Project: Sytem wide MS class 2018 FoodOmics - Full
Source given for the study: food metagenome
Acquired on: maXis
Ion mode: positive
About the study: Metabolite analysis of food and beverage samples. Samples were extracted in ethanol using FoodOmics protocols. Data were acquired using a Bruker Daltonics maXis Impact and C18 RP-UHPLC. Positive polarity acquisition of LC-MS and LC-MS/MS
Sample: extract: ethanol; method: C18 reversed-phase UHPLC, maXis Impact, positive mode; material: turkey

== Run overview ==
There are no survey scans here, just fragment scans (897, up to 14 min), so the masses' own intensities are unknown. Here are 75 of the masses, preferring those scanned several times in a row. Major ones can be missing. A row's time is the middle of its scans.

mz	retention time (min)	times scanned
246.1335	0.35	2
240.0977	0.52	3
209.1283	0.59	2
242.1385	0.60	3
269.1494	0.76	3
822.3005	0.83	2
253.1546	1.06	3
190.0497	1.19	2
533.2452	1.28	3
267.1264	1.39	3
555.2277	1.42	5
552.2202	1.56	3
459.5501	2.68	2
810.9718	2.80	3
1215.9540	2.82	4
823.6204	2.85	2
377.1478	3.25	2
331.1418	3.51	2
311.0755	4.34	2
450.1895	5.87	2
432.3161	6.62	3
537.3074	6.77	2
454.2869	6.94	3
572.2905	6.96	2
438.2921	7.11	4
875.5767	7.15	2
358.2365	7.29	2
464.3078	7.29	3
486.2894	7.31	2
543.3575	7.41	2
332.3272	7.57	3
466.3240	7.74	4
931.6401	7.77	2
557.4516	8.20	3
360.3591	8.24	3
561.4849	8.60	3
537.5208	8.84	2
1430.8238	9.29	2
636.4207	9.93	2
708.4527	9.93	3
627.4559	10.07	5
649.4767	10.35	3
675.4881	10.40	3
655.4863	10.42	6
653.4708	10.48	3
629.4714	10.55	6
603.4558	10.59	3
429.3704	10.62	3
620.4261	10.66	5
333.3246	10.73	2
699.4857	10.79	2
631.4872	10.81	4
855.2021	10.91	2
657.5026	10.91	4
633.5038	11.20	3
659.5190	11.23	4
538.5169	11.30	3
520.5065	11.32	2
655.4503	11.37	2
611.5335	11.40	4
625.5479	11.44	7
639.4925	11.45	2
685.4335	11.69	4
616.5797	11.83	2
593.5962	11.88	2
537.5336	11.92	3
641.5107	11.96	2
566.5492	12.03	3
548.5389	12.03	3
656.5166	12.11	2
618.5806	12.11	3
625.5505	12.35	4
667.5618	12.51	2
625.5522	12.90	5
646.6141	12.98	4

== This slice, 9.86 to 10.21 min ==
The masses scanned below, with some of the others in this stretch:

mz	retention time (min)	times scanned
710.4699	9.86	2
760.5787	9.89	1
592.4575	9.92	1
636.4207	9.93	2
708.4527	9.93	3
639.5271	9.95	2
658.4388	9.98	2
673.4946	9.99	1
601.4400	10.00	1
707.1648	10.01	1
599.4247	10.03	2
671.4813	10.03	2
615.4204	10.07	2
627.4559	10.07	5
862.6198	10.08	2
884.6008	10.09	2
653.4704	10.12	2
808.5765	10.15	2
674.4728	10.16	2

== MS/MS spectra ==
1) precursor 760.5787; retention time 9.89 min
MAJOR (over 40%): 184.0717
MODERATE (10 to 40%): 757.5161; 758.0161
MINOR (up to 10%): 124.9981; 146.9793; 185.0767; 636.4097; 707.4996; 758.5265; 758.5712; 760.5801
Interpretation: [M+H]+ of PC 34:1, C42H82NO8P. Confidence 0.96.
Assigned peaks:
  760.5801 = precursor
  184.0717 = C5H15NO4P+

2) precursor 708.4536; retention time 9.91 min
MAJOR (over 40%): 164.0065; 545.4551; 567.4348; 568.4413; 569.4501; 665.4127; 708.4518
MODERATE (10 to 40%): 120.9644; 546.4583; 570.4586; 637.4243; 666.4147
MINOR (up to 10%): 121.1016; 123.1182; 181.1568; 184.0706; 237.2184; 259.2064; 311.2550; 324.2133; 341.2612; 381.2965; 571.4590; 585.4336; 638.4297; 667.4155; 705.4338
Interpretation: Ion formula C37H68NNaO8P+; adduct and structure open. Confidence 0.93.
Assigned peaks:
  708.4518 = precursor
  665.4127 = C35H63NaO8P+ loss of C2H5N
  545.4551 = C35H61O4+
  341.2612 = C18H38NaO4+
  181.1568 = C12H21O+
  164.0065 = C2H8NNaO4P+
  121.1016 = C9H13+

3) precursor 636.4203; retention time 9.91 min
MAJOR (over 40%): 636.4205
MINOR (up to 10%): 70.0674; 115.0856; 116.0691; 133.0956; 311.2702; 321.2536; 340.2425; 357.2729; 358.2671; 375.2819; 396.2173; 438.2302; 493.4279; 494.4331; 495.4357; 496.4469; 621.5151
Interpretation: Fragments with one fitting formula: 116.0691 C5H10NO2+, 115.0856 C5H11N2O+.

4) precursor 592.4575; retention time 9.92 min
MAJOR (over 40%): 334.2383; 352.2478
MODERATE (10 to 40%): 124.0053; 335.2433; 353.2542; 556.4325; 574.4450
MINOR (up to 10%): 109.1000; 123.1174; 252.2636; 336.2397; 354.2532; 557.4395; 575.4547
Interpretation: Likely formula C32H65NO6S ([M+H]+, ion C32H66NO6S+). Confidence 0.91. Likely class: Fatty Acyls.
Assigned peaks:
  574.4450 = C32H64NO5S+ loss of H2O
  556.4325 = C32H62NO4S+ loss of 2 H2O
  352.2478 = C17H38NO4S+
  334.2383 = C17H36NO3S+
  124.0053 = C2H6NO3S+
  123.1174 = C9H15+
  109.1000 = C8H13+
Structure candidates for C32H65NO6S [M+H]+, most likely first:
  CC(C)CCCCCCCCCCCC(O)C(CS(=O)(=O)O)NC(=O)C(O)CCCCCCCCCCC(C)C: 23%
  CCCCCCCCCCCCCCC(O)C(CS(=O)(=O)O)NC(=O)C(O)CCCCCCCCCCCCC: 3%
  something else: 74%

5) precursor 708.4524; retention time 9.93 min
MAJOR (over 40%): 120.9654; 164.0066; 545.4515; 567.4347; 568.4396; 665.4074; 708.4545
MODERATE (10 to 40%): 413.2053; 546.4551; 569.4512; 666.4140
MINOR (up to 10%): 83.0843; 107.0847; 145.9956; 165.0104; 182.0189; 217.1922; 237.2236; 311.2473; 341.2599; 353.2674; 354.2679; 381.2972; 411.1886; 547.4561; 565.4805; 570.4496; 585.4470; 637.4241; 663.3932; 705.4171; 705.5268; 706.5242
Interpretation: Likely formula C37H68NO8P ([M+Na]+, ion C37H68NNaO8P+). Confidence 0.90.
Assigned peaks:
  708.4545 = precursor
  665.4074 = C35H63NaO8P+ loss of C2H5N
  353.2674 = C21H37O4+
  164.0066 = C2H8NNaO4P+
  145.9956 = C2H6NNaO3P+

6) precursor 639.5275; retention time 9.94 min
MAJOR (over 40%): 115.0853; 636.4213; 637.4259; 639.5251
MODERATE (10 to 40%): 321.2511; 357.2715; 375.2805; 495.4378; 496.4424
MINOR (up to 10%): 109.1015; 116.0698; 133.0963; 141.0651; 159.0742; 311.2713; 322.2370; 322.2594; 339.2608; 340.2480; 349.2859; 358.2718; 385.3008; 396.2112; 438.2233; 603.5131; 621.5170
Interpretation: Fragments with one fitting formula: 116.0698 C5H10NO2+, 115.0853 C5H11N2O+.

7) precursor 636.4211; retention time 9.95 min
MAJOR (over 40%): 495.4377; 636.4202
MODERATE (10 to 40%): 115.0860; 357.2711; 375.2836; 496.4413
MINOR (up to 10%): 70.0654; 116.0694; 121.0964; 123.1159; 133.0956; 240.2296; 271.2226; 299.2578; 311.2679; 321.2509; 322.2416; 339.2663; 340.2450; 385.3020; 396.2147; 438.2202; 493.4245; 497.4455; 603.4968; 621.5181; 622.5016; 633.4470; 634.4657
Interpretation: Elutes with scan 4, and together they fit one molecule, C32H65NO6S, as [M+H]+ there and [M+2Na-H]+ here. Going by this scan only: Fragments with one fitting formula: 123.1159 C9H15+, 116.0694 C5H10NO2+, 115.0860 C5H11N2O+, 70.0654 C4H8N+.

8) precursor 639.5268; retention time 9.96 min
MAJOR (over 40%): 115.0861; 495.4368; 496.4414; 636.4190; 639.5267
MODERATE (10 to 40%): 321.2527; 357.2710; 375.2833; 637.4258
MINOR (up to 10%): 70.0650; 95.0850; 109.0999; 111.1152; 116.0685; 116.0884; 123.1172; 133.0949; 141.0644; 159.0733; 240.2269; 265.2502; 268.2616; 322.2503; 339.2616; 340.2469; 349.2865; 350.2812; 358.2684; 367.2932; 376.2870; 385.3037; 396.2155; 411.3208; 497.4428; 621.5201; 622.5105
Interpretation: Fragments with one fitting formula: 123.1172 C9H15+, 116.0685 C5H10NO2+, 115.0861 C5H11N2O+, 95.0850 C7H11+, 70.0650 C4H8N+.

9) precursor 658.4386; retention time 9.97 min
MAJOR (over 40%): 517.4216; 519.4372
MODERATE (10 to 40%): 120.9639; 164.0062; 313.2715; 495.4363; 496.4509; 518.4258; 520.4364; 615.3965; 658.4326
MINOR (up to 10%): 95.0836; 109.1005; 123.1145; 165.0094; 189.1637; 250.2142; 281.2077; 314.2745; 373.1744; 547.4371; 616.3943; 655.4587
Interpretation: Neutral losses: C2H8NO4P to 517.4216. Fragments with one fitting formula: 109.1005 C8H13+.

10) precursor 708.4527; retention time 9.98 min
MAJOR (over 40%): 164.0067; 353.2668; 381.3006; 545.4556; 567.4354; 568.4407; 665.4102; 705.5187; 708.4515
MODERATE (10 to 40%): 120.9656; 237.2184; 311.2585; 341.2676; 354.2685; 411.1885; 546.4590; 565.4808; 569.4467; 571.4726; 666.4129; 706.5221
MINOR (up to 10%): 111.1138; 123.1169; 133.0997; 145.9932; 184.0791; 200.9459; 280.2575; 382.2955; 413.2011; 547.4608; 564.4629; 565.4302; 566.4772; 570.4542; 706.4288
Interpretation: Best ion formula, uncertain: C37H68NNaO8P+. Confidence 0.76. Likely class: Glycerophospholipids.
Assigned peaks:
  708.4515 = precursor
  665.4102 = C35H63NaO8P+ loss of C2H5N
  545.4556 = C35H61O4+
  353.2668 = C21H37O4+
  341.2676 = C20H37O4+
  280.2575 = C16H35NNaO+
  164.0067 = C2H8NNaO4P+
  133.0997 = C10H13+
  123.1169 = C9H15+

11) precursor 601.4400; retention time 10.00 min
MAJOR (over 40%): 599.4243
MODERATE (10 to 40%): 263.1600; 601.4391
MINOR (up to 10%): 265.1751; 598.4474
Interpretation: Ranked ion formulas (unconfirmed): C37H61O6+, score 0.37.

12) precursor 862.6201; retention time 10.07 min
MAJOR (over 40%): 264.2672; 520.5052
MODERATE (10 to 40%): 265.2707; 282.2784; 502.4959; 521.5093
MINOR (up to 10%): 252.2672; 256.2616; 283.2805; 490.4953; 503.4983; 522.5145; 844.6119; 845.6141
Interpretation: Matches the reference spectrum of Hex2Cer 18:1;O2/16:0: C46H87NO13, ion [M+H]+. Double-bond positions are not determined.
Assigned peaks:
  844.6119 = C46H86NO12+ loss of H2O
  502.4959 = C34H64NO+
  490.4953 = C33H64NO+
  282.2784 = C18H36NO+
  264.2672 = C18H34N+
  256.2616 = C16H34NO+
  252.2672 = C17H34N+

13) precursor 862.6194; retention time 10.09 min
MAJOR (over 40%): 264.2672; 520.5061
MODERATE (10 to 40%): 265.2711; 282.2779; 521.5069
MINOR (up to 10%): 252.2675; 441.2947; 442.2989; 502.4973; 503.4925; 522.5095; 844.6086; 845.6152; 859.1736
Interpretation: C46H87NO13, seen as [M+H]+: Hex2Cer 18:1;O2/16:0.
Assigned peaks:
  520.5061 = C34H66NO2+
  502.4973 = C34H64NO+
  282.2779 = C18H36NO+
  264.2672 = C18H34N+
  252.2675 = C17H34N+

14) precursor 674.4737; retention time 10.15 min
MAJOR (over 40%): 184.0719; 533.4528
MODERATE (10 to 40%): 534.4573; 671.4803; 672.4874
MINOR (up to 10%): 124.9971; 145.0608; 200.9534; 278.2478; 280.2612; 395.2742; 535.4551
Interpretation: Ion formula C36H69NO8P+; adduct and structure open. Confidence 1.00. Likely class: Glycerophospholipids.
Assigned peaks:
  533.4528 = C34H61O4+
  395.2742 = C23H39O5+
  280.2612 = C18H34NO+
  278.2478 = C18H32NO+
  184.0719 = C5H15NO4P+
  124.9971 = C2H6O4P+

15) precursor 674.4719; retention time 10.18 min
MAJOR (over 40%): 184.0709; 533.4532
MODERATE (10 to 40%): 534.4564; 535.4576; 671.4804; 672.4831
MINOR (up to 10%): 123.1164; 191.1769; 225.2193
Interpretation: Ion formula C36H69NO8P+; adduct and structure open. Confidence 1.00. Likely class: Glycerophospholipids.
Assigned peaks:
  533.4532 = C34H61O4+
  225.2193 = C15H29O+
  184.0709 = C5H15NO4P+
  123.1164 = C9H15+

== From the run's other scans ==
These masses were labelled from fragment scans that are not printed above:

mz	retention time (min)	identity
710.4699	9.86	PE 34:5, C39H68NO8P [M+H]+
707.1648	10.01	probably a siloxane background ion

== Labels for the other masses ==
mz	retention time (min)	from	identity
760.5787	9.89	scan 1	PC 34:1, C42H82NO8P [M+H]+
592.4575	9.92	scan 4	probably C32H65NO6S [M+H]+
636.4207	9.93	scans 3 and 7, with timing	probably [M+2Na-H]+ of the molecule that gives 592.4575 (C32H65NO6S)
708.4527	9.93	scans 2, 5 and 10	probably C37H68NO8P [M+Na]+
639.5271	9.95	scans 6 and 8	unassigned
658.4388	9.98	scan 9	unassigned
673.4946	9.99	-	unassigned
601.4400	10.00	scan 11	unassigned
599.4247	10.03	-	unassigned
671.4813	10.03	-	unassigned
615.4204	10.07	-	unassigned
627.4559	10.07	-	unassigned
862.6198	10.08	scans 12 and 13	putatively Hex2Cer 18:1;O2/16:0, C46H87NO13 [M+H]+
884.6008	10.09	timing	probably [M+Na]+ of the molecule that gives 862.6198 (putatively Hex2Cer 18:1;O2/16:0)
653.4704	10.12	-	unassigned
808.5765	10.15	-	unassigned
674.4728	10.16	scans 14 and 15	C36H69NO8P+

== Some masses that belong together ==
- At 9.92 min, 2 masses probably come from one molecule, C32H65NO6S: 592.4575 [M+H]+ and 636.4207 [M+2Na-H]+.
- At 10.08 min, 2 masses probably come from one molecule, putatively Hex2Cer 18:1;O2/16:0 (C46H87NO13): 862.6198 [M+H]+ and 884.6008 [M+Na]+.